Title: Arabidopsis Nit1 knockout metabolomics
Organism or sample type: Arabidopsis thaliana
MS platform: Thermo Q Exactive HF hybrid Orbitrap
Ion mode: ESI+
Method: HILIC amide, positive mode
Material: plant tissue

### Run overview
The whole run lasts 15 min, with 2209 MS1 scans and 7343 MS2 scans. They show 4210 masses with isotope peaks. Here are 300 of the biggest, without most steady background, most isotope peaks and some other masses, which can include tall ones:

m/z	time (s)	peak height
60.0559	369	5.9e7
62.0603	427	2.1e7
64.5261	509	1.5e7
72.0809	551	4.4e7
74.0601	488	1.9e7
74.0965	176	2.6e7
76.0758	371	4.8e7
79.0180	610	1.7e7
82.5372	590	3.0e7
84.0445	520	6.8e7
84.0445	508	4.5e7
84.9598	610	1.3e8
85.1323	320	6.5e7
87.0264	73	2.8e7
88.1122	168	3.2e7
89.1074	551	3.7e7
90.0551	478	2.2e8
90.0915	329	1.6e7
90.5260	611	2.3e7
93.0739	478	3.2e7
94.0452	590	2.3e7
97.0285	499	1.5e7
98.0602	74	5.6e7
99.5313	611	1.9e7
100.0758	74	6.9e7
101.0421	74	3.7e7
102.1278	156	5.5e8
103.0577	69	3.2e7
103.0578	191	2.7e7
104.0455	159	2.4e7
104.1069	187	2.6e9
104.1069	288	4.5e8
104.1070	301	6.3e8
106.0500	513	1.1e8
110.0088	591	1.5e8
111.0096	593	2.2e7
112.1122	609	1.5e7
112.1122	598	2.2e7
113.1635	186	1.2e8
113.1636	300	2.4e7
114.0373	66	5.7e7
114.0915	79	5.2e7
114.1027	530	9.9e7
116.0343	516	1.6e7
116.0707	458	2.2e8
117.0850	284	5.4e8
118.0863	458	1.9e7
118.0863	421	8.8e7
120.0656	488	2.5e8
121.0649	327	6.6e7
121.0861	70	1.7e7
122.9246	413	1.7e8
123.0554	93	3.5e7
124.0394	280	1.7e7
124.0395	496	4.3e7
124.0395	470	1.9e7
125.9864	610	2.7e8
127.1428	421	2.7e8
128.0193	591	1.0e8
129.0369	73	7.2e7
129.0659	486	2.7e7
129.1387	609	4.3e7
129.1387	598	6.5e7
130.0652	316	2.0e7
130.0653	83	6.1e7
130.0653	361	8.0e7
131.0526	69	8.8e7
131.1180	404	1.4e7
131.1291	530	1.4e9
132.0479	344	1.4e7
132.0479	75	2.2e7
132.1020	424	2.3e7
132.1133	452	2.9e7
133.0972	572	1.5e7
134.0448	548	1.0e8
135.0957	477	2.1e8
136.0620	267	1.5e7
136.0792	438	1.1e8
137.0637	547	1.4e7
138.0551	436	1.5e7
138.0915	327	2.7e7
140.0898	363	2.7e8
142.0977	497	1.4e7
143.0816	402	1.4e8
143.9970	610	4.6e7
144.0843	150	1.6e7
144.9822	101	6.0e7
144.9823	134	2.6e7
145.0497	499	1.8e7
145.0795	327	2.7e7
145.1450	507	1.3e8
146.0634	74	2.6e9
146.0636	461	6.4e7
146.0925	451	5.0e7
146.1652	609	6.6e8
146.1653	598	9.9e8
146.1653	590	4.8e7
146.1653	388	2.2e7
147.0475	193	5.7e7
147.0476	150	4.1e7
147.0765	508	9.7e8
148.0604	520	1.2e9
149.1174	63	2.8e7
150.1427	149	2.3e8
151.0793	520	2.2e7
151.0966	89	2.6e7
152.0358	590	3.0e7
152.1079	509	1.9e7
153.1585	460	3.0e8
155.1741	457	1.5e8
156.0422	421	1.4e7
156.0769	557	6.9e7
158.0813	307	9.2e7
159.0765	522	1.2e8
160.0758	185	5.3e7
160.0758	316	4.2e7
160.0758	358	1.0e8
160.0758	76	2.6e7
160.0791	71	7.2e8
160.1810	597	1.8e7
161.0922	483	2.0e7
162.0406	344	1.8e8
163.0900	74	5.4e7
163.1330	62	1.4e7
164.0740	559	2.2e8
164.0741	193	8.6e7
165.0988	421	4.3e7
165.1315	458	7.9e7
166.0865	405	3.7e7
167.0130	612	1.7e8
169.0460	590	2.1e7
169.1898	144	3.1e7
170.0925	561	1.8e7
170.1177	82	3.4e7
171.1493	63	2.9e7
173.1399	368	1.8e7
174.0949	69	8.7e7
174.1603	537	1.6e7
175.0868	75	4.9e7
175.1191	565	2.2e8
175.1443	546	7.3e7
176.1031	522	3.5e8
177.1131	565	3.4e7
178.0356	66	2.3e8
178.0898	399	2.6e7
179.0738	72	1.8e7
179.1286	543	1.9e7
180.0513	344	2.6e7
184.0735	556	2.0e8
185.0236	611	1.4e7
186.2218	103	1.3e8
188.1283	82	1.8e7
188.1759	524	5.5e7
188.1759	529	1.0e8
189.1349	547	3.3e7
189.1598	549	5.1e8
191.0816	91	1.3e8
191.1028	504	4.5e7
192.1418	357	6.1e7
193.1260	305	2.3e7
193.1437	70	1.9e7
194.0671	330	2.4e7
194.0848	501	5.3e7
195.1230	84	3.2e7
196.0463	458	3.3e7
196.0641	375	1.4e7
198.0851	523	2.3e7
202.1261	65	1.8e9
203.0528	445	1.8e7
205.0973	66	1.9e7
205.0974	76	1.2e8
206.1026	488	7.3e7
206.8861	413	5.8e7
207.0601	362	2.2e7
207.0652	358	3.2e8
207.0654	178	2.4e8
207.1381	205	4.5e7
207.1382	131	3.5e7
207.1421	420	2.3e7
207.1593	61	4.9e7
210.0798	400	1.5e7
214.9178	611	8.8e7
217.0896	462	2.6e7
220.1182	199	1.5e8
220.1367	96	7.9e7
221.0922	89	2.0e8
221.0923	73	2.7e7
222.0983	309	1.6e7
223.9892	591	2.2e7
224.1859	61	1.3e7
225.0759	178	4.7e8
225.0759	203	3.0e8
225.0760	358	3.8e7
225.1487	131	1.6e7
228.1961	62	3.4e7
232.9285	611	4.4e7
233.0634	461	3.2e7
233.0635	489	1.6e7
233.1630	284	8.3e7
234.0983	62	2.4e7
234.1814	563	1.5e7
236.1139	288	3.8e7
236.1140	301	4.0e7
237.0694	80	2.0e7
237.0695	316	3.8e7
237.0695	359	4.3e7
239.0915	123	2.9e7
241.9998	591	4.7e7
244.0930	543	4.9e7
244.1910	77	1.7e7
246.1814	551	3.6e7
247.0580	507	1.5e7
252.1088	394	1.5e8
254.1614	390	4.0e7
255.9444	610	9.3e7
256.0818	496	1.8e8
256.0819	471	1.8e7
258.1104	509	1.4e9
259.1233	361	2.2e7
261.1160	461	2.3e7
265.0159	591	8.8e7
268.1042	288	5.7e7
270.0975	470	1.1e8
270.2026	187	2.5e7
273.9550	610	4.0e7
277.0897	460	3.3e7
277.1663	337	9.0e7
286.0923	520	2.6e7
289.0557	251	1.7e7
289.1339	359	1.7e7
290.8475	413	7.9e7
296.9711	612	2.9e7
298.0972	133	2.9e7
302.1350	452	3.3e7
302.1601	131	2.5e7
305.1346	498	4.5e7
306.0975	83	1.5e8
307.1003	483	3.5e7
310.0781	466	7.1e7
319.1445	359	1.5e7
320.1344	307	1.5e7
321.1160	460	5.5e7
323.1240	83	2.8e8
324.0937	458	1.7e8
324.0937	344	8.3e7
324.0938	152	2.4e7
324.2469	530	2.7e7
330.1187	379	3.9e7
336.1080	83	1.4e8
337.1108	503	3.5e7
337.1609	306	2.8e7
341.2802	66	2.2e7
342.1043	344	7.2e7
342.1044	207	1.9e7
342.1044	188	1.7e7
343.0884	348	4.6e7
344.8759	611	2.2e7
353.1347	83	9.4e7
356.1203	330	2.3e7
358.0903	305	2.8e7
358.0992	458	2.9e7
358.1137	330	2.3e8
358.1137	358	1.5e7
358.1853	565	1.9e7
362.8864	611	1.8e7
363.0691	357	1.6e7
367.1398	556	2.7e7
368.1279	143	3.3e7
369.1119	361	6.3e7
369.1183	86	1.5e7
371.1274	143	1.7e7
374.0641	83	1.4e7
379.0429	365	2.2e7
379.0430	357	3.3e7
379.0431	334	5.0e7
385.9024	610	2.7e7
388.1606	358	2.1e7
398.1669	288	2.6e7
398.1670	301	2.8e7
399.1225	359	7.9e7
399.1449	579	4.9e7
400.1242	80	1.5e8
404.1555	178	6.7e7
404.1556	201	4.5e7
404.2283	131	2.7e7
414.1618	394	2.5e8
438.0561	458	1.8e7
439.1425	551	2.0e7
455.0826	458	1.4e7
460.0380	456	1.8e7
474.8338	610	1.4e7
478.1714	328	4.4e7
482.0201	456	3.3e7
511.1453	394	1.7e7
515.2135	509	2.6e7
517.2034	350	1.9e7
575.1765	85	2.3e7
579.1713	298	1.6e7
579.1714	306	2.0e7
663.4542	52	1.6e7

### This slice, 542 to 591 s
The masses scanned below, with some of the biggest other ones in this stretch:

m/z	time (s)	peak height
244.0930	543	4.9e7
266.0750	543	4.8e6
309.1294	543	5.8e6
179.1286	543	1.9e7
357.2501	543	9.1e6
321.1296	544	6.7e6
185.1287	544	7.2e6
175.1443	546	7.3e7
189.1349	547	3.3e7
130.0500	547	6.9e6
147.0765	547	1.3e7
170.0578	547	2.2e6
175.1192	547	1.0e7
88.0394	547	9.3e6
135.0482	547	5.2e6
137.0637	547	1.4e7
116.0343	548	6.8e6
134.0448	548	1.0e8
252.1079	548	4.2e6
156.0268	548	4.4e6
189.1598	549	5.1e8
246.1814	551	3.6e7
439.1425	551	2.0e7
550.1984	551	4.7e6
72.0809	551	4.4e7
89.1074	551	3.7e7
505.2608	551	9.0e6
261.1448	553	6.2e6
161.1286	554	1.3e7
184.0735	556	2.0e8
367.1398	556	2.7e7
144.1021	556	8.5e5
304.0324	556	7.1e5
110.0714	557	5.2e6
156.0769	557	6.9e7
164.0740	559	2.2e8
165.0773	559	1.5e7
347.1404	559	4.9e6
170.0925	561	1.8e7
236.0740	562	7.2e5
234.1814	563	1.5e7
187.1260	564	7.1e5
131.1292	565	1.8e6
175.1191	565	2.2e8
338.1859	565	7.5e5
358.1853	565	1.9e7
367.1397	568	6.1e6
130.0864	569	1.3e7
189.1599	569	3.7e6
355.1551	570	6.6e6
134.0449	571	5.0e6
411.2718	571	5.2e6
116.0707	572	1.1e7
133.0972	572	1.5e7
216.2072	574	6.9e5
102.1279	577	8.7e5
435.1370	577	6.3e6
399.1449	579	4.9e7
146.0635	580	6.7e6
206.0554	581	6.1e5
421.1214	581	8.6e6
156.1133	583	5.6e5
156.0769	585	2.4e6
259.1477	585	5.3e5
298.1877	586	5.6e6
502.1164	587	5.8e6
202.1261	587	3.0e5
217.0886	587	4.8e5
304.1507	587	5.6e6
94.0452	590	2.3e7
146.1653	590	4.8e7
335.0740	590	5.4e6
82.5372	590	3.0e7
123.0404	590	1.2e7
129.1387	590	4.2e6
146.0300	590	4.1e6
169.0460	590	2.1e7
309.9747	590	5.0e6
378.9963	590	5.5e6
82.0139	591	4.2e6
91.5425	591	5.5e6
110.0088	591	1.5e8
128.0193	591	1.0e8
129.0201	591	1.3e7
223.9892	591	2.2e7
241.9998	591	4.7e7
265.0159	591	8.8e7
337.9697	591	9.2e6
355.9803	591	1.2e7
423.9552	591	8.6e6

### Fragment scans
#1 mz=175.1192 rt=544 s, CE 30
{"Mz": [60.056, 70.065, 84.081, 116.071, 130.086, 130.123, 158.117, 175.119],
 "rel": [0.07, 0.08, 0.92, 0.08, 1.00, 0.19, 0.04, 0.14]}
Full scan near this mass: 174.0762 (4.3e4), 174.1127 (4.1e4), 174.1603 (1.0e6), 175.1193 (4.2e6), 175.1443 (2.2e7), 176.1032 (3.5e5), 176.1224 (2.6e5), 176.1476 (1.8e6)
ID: The ion is C6H15N4O2+. The spectrum may be mixed.

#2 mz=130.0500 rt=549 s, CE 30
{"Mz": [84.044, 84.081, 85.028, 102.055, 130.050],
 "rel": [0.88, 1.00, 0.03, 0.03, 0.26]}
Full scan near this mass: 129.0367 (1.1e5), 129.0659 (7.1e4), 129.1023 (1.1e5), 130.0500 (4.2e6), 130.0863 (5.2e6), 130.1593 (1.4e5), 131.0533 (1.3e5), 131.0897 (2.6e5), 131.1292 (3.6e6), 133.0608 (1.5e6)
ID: The ion is C5H8NO3+. The spectrum may be mixed.

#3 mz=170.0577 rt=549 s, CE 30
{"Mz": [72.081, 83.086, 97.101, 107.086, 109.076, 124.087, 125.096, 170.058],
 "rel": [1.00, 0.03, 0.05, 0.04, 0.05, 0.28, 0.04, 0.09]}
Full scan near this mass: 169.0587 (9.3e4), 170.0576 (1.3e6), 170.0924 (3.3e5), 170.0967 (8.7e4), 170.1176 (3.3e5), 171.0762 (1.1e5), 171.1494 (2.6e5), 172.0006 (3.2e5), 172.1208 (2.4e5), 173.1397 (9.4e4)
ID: [M+H]+ of C4H12NO4P; best candidate, uncertain: Demanyl phosphate, CN(C)CCOP(=O)(O)O. The call may need more than this one scan.
Ranked candidates for C4H12NO4P [M+H]+: Demanyl phosphate, CN(C)CCOP(=O)(O)O: 0.52; something else: 0.48
Peak formulas, by exact mass: 170.058 C4H13NO4P+ (precursor); 72.081 C4H10N+ loss of H3PO4

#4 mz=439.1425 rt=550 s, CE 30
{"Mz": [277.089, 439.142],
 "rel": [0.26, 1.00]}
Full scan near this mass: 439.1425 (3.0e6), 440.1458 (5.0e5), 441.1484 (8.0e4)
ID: Ion C15H28NaO13+, likely [M+Na]+ of C15H28O13; structure open.
Peak formulas, by exact mass: 439.142 C15H28NaO13+ (precursor); 277.089 C9H18NaO8+

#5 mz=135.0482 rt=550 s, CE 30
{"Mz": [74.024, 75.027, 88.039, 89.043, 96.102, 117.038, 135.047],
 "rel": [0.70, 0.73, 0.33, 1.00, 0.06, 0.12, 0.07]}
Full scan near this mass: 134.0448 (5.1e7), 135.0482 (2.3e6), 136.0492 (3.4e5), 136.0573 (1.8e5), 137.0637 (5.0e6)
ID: The ion is C4H8NO4+. What was isolated is the M+1 isotope of that ion.

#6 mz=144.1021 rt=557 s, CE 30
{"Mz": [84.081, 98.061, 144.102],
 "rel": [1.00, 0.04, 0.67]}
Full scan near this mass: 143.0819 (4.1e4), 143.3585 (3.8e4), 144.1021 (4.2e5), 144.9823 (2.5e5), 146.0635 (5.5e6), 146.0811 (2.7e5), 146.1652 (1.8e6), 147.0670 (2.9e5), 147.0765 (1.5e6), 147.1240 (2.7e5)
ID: The ion is C7H14NO2+. This scan alone may not settle the call.
Peak formulas, by exact mass: 144.102 C7H14NO2+ (precursor); 84.081 C5H10N+ loss of C2H4O2

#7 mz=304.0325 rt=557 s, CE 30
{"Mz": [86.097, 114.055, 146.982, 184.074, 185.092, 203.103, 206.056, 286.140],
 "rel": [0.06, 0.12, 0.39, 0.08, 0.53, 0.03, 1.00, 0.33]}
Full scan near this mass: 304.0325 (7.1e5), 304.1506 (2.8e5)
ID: Losses from the precursor: H3PO4 to 206.056. Low-mass fragments fit 114.055 C5H8NO2+, 86.097 C5H12N+.

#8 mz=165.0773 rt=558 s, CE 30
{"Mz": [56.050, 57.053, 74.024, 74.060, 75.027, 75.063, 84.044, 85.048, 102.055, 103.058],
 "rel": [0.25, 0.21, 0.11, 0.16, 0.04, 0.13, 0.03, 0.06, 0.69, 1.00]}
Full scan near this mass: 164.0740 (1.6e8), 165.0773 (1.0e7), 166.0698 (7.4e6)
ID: Low-mass fragments fit 102.055 C4H8NO2+, 74.060 C3H8NO+, 56.050 C3H6N+.

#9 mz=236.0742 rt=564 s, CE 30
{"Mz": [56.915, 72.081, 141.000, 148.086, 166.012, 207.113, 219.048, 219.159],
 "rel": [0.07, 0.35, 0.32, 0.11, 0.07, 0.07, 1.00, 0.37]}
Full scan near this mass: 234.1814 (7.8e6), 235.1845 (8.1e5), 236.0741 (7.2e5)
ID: Ion formula probably C12H14NO2S+.
Peak formulas, by exact mass: 219.048 C12H11O2S+ loss of NH3; 141.000 C6H5O2S+ loss of C6H9N; 72.081 C4H10N+

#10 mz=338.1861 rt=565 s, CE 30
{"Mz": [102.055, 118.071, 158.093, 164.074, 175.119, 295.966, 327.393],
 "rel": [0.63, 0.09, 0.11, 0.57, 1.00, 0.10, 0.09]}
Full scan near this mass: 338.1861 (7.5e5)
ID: Candidate ion formulas, none certain: C12H28N5O4S+ 0.59. If right, neutral C12H27N5O4S, [M+H]+. Under C12H28N5O4S+: assigned product ions: 175.119 C6H15N4O2+, 164.074 C6H14NO2S+, 158.093 C6H12N3O2+, 102.055 C4H8NO2+.

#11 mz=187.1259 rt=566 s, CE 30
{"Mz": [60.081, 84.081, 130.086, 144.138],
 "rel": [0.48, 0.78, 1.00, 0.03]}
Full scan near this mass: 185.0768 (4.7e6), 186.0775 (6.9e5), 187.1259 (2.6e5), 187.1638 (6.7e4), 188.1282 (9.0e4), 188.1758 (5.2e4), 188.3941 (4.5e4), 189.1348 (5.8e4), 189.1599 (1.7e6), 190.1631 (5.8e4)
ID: Low-mass fragments fit 84.081 C5H10N+, 60.081 C3H10N+.

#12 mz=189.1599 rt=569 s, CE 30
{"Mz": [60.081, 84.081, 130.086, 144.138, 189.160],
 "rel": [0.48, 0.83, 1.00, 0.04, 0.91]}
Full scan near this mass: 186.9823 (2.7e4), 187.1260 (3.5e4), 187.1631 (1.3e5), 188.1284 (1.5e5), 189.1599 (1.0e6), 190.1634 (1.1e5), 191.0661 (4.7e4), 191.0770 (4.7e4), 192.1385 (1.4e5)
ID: The ion is C9H21N2O2+. Likely class: Carboxylic acids and derivatives.
Peak formulas, by exact mass: 189.160 C9H21N2O2+ (precursor); 130.086 C6H12NO2+ loss of C3H9N; 84.081 C5H10N+; 60.081 C3H10N+

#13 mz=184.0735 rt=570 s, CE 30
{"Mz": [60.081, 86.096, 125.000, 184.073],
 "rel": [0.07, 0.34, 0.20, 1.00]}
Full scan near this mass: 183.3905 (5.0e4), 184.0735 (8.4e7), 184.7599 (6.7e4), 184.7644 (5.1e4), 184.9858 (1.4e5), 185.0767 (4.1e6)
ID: The ion is C5H15NO4P+.
Peak formulas, by exact mass: 184.073 C5H15NO4P+ (precursor); 125.000 C2H6O4P+ loss of C3H9N; 86.096 C5H12N+ loss of H3PO4; 60.081 C3H10N+

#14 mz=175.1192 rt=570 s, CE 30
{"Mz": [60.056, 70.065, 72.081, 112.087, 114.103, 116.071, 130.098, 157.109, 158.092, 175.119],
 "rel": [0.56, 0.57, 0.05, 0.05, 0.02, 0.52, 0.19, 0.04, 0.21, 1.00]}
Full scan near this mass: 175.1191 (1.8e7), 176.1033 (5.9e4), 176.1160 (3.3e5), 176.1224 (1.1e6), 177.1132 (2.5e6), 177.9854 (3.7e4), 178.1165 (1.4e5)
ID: Putatively Arginine (C6H14N4O2, [M+H]+): NC(N)=NCCCC(N)C(=O)O No standard was run, so an isomer is possible.
Peak formulas, by exact mass: 175.119 C6H15N4O2+ (precursor); 158.092 C6H12N3O2+ loss of NH3; 157.109 C6H13N4O+ loss of H2O; 130.098 C5H12N3O+ loss of CH3NO; 116.071 C5H10NO2+ (*CCCC(N)C(=O)O); 114.103 C5H12N3+ loss of CH3NO2; 112.087 C5H10N3+ loss of CH5NO2; 72.081 C4H10N+; 70.065 C4H8N+

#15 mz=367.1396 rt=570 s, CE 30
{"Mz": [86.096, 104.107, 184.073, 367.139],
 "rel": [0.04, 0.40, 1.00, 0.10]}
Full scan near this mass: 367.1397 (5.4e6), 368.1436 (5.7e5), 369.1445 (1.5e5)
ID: The ion is C10H29N2O8P2+. Another ion of the same compound would help confirm this.
Peak formulas, by exact mass: 367.139 C10H29N2O8P2+ (precursor); 184.073 C5H15NO4P+; 104.107 C5H14NO+; 86.096 C5H12N+

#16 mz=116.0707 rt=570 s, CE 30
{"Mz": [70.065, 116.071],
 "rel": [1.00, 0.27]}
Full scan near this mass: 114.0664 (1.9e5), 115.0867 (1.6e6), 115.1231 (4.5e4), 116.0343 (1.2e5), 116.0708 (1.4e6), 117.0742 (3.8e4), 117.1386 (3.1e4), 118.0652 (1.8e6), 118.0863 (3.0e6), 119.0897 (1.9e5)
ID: The ion is C5H10NO2+. Possibly formed in the source.
Peak formulas, by exact mass: 116.071 C5H10NO2+ (precursor); 70.065 C4H8N+ loss of CH2O2

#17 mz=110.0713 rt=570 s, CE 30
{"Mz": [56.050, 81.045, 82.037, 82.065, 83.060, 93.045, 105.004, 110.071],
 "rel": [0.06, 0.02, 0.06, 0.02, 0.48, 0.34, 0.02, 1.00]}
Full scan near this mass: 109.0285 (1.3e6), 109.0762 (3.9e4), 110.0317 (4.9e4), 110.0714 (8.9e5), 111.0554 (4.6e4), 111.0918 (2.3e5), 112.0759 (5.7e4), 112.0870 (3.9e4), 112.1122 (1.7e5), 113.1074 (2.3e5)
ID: The ion is C5H8N3+.
Peak formulas, by exact mass: 110.071 C5H8N3+ (precursor); 93.045 C5H5N2+ loss of NH3; 83.060 C4H7N2+ loss of HCN; 81.045 C4H5N2+ loss of CH3N; 56.050 C3H6N+ loss of C2H2N2

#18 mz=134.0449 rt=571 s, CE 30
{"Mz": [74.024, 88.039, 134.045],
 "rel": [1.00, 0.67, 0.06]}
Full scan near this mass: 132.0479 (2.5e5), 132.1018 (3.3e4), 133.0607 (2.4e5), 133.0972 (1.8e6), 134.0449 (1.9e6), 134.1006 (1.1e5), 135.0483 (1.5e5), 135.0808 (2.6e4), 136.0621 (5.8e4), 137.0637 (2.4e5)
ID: C4H7NO4, seen as [M+H]+; assigned to Aspartic acid, NC(CC(=O)O)C(=O)O.
Ranked candidates for C4H7NO4 [M+H]+: Aspartic acid, NC(CC(=O)O)C(=O)O: 0.93; something else: 0.07
Peak formulas, by exact mass: 134.045 C4H8NO4+ (precursor); 88.039 C3H6NO2+ loss of CH2O2; 74.024 C2H4NO2+ loss of C2H4O2

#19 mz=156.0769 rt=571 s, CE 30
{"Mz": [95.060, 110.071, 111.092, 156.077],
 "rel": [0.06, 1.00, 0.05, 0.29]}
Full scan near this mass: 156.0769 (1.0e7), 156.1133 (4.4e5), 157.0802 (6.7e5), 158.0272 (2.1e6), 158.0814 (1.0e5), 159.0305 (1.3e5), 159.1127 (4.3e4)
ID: C6H9N3O2, seen as [M+H]+; assigned to histidine, NC(Cc1c[nH]cn1)C(=O)O.
Ranked candidates for C6H9N3O2 [M+H]+: histidine, NC(Cc1c[nH]cn1)C(=O)O: 0.95; something else: 0.05
Peak formulas, by exact mass: 156.077 C6H10N3O2+ (precursor); 110.071 C5H8N3+ histidine immonium; 95.060 C5H7N2+ loss of CH3NO2

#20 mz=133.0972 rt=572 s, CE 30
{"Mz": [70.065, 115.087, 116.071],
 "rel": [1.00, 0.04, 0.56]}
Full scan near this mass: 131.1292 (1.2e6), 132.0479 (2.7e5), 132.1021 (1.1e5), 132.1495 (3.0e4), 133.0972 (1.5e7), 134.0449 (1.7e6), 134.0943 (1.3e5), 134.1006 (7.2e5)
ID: [M+H]+ of C5H12N2O2, probably Ornithine, NCCCC(N)C(=O)O. Likely class: Carboxylic acids and derivatives.
Ranked candidates for C5H12N2O2 [M+H]+: Ornithine, NCCCC(N)C(=O)O: 0.83; something else: 0.17
Peak formulas, by exact mass: 116.071 C5H10NO2+ loss of NH3; 70.065 C4H8N+ loss of CH5NO2

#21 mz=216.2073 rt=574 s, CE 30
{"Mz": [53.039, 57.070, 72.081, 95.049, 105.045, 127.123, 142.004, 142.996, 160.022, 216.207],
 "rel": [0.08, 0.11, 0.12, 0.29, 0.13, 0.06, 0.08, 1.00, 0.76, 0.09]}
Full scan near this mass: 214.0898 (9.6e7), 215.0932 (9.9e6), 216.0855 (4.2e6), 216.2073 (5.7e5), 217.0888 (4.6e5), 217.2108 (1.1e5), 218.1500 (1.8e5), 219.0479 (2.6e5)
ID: Ion formula probably C11H26N3O+. Some main peaks are unassigned, so the spectrum may be mixed. The spectrum may be mixed.

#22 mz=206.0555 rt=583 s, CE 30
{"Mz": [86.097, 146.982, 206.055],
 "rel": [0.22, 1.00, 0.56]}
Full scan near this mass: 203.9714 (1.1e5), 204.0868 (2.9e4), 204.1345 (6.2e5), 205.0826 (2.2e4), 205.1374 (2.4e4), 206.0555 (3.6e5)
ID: Ion C5H14NNaO4P+, likely [M+Na]+ of C5H14NO4P; structure open.
Ranked candidates for C5H14NO4P [M+Na]+: Phosphocholine, C[N+](C)(C)CCOP(=O)([O-])O: 0.30; something else: 0.70
Peak formulas, by exact mass: 206.055 C5H14NNaO4P+ (precursor); 146.982 C2H5NaO4P+ loss of C3H9N; 86.097 C5H12N+

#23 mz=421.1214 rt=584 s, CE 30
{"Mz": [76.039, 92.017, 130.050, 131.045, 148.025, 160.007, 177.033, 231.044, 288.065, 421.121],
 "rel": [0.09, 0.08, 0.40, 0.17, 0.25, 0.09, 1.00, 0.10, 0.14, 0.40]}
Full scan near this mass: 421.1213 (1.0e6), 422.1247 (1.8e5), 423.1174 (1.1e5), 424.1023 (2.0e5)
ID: Candidate ion formulas, none certain: C15H25N4O6S2+ 0.61. If right, neutral C15H24N4O6S2, [M+H]+. Under C15H25N4O6S2+: peaks explained: 288.065 C10H14N3O5S+, 231.044 C8H11N2O4S+, 160.007 C5H6NO3S+, 131.045 C4H7N2O3+, 130.050 C5H8NO3+, 92.017 C2H6NOS+, 76.039 C2H6NO2+.

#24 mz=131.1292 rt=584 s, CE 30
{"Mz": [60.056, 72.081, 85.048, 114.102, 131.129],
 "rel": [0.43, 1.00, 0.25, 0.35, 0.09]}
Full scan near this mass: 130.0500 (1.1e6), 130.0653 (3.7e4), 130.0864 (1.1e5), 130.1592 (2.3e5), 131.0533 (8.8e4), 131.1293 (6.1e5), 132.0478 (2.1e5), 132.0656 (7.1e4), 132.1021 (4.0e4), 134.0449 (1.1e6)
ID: [M+H]+ of C5H14N4; best candidate, uncertain: Agmatine, N=C(N)NCCCCN.
Ranked candidates for C5H14N4 [M+H]+: Agmatine, N=C(N)NCCCCN: 0.58; something else: 0.42
Peak formulas, by exact mass: 131.129 C5H15N4+ (precursor); 114.102 C5H12N3+ loss of NH3; 72.081 C4H10N+ loss of CH5N3

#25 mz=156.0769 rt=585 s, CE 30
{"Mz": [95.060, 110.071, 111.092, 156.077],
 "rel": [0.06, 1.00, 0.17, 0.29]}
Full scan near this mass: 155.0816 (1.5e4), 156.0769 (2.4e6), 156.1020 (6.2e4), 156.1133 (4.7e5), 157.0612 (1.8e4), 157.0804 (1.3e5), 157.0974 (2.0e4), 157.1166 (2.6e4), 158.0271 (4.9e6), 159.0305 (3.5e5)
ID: [M+H]+ of C6H9N3O2, probably histidine, NC(Cc1c[nH]cn1)C(=O)O. Likely class: Carboxylic acids and derivatives.
Ranked candidates for C6H9N3O2 [M+H]+: histidine, NC(Cc1c[nH]cn1)C(=O)O: 0.89; something else: 0.11
Peak formulas, by exact mass: 156.077 C6H10N3O2+ (precursor); 110.071 C5H8N3+ histidine immonium; 95.060 C5H7N2+ loss of CH3NO2

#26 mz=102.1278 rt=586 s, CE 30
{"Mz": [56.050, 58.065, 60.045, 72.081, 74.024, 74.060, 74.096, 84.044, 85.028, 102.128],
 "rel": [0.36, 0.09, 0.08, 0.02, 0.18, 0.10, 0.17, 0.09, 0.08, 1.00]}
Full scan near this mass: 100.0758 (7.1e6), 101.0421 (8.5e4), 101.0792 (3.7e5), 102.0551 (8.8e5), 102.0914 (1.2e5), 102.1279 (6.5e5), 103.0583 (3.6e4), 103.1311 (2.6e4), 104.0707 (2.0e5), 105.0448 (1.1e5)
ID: Ion C6H16N+, likely [M+H]+ of C6H15N; structure open. The spectrum may be mixed.

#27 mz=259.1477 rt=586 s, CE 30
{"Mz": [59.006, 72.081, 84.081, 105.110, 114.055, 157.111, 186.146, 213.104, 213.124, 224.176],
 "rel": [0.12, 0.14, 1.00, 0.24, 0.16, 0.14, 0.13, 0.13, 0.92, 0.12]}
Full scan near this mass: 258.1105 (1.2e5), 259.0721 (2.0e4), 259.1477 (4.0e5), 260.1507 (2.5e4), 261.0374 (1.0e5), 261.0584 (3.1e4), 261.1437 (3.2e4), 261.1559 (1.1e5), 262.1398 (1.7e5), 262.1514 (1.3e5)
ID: Ion formula probably C12H23N2O2S+. This scan alone may not settle the call.

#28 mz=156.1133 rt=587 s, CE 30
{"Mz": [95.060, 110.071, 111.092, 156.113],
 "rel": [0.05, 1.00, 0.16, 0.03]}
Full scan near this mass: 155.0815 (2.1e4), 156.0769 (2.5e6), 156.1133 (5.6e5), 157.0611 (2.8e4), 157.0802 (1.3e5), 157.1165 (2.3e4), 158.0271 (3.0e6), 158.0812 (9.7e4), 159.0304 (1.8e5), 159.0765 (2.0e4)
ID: Ion C7H14N3O+, likely [M+H]+ of C7H13N3O; structure open. The spectrum may be mixed.
Peak formulas, by exact mass: 156.113 C7H14N3O+ (precursor); 111.092 C6H11N2+ loss of CH3NO; 110.071 C5H8N3+ loss of C2H6O; 95.060 C5H7N2+ loss of C2H7NO

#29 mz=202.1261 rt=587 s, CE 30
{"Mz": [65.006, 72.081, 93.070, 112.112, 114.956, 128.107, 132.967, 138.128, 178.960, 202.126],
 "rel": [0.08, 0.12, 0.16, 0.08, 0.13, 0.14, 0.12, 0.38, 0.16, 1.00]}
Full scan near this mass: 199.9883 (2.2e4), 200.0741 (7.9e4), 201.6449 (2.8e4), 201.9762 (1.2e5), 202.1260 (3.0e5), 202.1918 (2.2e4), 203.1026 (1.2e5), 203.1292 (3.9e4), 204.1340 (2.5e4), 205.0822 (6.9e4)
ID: [M+H]+ of C10H19NOS, probably 9-methanesulfinylnonanenitrile, C[S+]([O-])CCCCCCCCC#N.
Ranked candidates for C10H19NOS [M+H]+: 9-methanesulfinylnonanenitrile, C[S+]([O-])CCCCCCCCC#N: 0.72; something else: 0.28
Peak formulas, by exact mass: 202.126 C10H20NOS+ (precursor); 138.128 C9H16N+ (*CCCCCCCCC#N); 128.107 C7H14NO+ loss of C3H6S; 112.112 C7H14N+ (*CCCCCCC#N); 93.070 C7H9+; 72.081 C4H10N+; 65.006 CH5OS+

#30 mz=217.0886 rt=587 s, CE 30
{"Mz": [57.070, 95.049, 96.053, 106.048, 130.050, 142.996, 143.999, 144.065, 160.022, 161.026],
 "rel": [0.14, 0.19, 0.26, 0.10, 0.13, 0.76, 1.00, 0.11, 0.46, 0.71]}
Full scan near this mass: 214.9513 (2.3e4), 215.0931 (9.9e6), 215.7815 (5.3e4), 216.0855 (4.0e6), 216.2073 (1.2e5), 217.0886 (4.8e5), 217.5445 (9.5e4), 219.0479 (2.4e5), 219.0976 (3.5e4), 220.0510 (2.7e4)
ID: Probably not a sample metabolite as such: magnesium adduct ion, MgC4H16N3O4Na+.

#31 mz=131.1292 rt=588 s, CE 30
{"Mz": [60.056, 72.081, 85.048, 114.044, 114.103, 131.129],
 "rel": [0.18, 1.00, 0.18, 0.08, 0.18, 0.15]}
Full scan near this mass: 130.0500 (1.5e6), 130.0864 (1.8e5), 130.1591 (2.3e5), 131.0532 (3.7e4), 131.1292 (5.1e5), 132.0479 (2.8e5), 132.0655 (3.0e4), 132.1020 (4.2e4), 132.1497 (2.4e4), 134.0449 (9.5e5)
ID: [M+H]+ of C5H14N4; best candidate, uncertain: Agmatine, N=C(N)NCCCCN.
Ranked candidates for C5H14N4 [M+H]+: Agmatine, N=C(N)NCCCCN: 0.57; something else: 0.43
Peak formulas, by exact mass: 131.129 C5H15N4+ (precursor); 114.103 C5H12N3+ loss of NH3; 72.081 C4H10N+ loss of CH5N3

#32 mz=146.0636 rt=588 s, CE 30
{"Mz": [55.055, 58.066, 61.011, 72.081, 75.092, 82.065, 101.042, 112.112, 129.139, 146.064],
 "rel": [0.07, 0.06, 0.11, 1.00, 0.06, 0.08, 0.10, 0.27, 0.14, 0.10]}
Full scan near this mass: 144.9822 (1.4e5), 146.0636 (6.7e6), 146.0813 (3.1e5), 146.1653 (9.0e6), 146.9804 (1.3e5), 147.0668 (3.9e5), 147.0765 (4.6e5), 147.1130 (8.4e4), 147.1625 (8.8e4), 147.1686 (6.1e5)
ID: Ion C6H12NOS+, likely [M+H]+ of C6H11NOS; structure open. The spectrum may be mixed.
Ranked candidates for C6H11NOS [M+H]+: 2-propan-2-yl-1,3-thiazolidin-4-one, CC(C)C1NC(=O)CS1: 0.12; 6,6-dimethylthiomorpholin-3-one, CC1(C)CNC(=O)CS1: 0.05; 2-propyl-1,3-thiazolidin-4-one, CCCC1NC(=O)CS1: 0.04; something else: 0.79
Peak formulas, by exact mass: 146.064 C6H12NOS+ (precursor); 101.042 C5H9S+ loss of CH3NO; 82.065 C5H8N+ loss of CH4OS; 72.081 C4H10N+ loss of C2H2OS; 61.011 C2H5S+ loss of C4H7NO; 58.066 C3H8N+ loss of C3H4OS; 55.055 C4H7+ loss of C2H5NOS

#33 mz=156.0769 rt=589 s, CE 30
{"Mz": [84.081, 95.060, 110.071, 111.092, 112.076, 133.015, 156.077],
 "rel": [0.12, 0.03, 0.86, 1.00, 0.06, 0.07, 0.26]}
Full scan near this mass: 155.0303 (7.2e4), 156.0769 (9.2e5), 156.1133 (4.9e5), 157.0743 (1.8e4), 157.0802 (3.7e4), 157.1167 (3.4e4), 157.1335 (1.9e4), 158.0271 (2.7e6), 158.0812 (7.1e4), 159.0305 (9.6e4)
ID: [M+H]+ of C6H9N3O2, probably histidine, NC(Cc1c[nH]cn1)C(=O)O.

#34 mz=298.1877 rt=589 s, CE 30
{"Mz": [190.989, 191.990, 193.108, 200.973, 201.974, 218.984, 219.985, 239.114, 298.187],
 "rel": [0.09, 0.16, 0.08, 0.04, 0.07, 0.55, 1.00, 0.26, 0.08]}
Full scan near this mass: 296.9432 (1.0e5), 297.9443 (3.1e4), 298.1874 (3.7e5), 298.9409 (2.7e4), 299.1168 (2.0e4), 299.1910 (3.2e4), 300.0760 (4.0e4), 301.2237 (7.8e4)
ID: Ion formula probably C13H24N5O3+. This scan alone may not settle the call. Some main peaks are unassigned, so the spectrum may be mixed.

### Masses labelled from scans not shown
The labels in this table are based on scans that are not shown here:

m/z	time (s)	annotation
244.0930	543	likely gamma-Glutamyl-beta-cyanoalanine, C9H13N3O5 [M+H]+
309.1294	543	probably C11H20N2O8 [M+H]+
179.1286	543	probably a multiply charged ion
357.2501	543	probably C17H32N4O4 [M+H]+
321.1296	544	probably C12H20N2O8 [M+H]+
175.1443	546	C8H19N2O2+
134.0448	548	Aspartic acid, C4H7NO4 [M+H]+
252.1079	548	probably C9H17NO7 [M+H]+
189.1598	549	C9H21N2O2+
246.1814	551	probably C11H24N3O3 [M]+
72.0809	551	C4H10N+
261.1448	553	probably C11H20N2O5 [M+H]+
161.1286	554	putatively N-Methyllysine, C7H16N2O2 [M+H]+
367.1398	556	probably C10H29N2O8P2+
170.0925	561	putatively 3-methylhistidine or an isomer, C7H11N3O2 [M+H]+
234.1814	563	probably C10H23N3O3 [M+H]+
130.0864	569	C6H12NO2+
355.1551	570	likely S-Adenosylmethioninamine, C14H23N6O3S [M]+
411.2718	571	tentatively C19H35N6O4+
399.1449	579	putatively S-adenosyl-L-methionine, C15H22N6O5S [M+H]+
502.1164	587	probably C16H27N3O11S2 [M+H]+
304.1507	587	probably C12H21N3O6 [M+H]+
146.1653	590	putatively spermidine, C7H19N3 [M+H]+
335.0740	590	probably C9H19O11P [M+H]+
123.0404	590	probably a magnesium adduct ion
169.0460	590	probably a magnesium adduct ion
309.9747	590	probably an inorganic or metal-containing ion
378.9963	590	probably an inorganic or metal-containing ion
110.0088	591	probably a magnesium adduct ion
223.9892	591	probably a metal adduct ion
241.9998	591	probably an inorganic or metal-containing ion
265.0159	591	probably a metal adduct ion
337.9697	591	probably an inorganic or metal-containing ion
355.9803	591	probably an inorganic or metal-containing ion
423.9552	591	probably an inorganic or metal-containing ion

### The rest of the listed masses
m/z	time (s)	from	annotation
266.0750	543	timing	probably [M+Na]+ of the molecule that gives 244.0930 (likely gamma-Glutamyl-beta-cyanoalanine)
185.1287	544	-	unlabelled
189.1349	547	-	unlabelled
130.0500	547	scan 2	probably C5H8NO3+ (the spectrum may be mixed)
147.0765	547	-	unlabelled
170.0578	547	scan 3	tentatively Demanyl phosphate, C4H12NO4P [M+H]+
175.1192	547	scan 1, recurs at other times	probably C6H15N4O2+ (the spectrum may be mixed) (perhaps background, or a peak's tail)
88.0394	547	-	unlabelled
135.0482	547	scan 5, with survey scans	probably an isotope peak of 134.0448
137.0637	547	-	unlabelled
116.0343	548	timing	probably [M+H-H2O]+ of the molecule that gives 134.0448 (Aspartic acid)
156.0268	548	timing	probably [M+Na]+ of the molecule that gives 134.0448 (Aspartic acid)
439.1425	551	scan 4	probably C15H28O13 [M+Na]+
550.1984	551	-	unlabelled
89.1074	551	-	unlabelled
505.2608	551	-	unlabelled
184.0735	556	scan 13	C5H15NO4P+
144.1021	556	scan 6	probably C7H14NO2+
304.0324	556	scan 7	unlabelled
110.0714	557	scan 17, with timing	C5H8N3+, probably an in-source fragment of the molecule that gives 156.0769 (histidine)
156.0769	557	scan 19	histidine, C6H9N3O2 [M+H]+
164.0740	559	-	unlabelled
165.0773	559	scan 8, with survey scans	probably an isotope peak of 164.0740
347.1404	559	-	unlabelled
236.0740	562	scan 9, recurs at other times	tentatively C12H14NO2S+ (perhaps background, or a peak's tail)
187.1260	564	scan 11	unlabelled
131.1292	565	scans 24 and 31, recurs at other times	tentatively Agmatine, C5H14N4 [M+H]+ (perhaps background, or a peak's tail)
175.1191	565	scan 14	putatively Arginine, C6H14N4O2 [M+H]+
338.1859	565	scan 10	unlabelled
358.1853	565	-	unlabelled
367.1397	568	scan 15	probably C10H29N2O8P2+
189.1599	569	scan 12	C9H21N2O2+
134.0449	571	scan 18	Aspartic acid, C4H7NO4 [M+H]+
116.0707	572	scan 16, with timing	probably [M+H-NH3]+ of the molecule that gives 133.0972 (likely Ornithine)
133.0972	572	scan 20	likely Ornithine, C5H12N2O2 [M+H]+
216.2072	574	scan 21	tentatively C11H26N3O+ (the spectrum may be mixed)
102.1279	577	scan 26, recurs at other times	probably C6H15N [M+H]+ (the spectrum may be mixed) (perhaps background, or a peak's tail)
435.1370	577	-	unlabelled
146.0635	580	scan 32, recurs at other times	probably C6H11NOS [M+H]+ (the spectrum may be mixed) (perhaps background, or a peak's tail)
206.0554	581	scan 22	probably C5H14NO4P [M+Na]+
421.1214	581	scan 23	unlabelled
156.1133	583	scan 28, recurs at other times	probably C7H13N3O [M+H]+ (the spectrum may be mixed) (perhaps background, or a peak's tail)
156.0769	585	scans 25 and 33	likely histidine, C6H9N3O2 [M+H]+
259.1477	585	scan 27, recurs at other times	tentatively C12H23N2O2S+ (perhaps background, or a peak's tail)
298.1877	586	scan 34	tentatively C13H24N5O3+ (the spectrum may be mixed)
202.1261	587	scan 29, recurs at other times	likely 9-methanesulfinylnonanenitrile, C10H19NOS [M+H]+ (perhaps background, or a peak's tail)
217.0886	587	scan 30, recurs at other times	probably a magnesium adduct ion (perhaps background, or a peak's tail)
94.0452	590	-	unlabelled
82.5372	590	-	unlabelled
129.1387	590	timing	probably [M+H-NH3]+ of the molecule that gives 146.1653 (putatively spermidine)
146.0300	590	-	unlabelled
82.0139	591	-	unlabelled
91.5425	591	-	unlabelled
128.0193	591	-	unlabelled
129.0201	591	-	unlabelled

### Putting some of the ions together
- At 543 s, 2 masses probably come from one molecule, likely gamma-Glutamyl-beta-cyanoalanine (C9H13N3O5): 244.0930 [M+H]+ and 266.0750 [M+Na]+.
- At 548 s, 3 masses probably come from one molecule, Aspartic acid (C4H7NO4): 134.0448 [M+H]+, 156.0268 [M+Na]+ and 116.0343 [M+H-H2O]+.
- At 557 s, 2 masses probably come from one molecule, histidine (C6H9N3O2): 156.0769 [M+H]+ and 110.0714 fragment.
- At 572 s, 2 masses probably come from one molecule, likely Ornithine (C5H12N2O2): 133.0972 [M+H]+ and 116.0707 [M+H-NH3]+.
- At 590 s, 2 masses probably come from one molecule, putatively spermidine (C7H19N3): 146.1653 [M+H]+ and 129.1387 [M+H-NH3]+.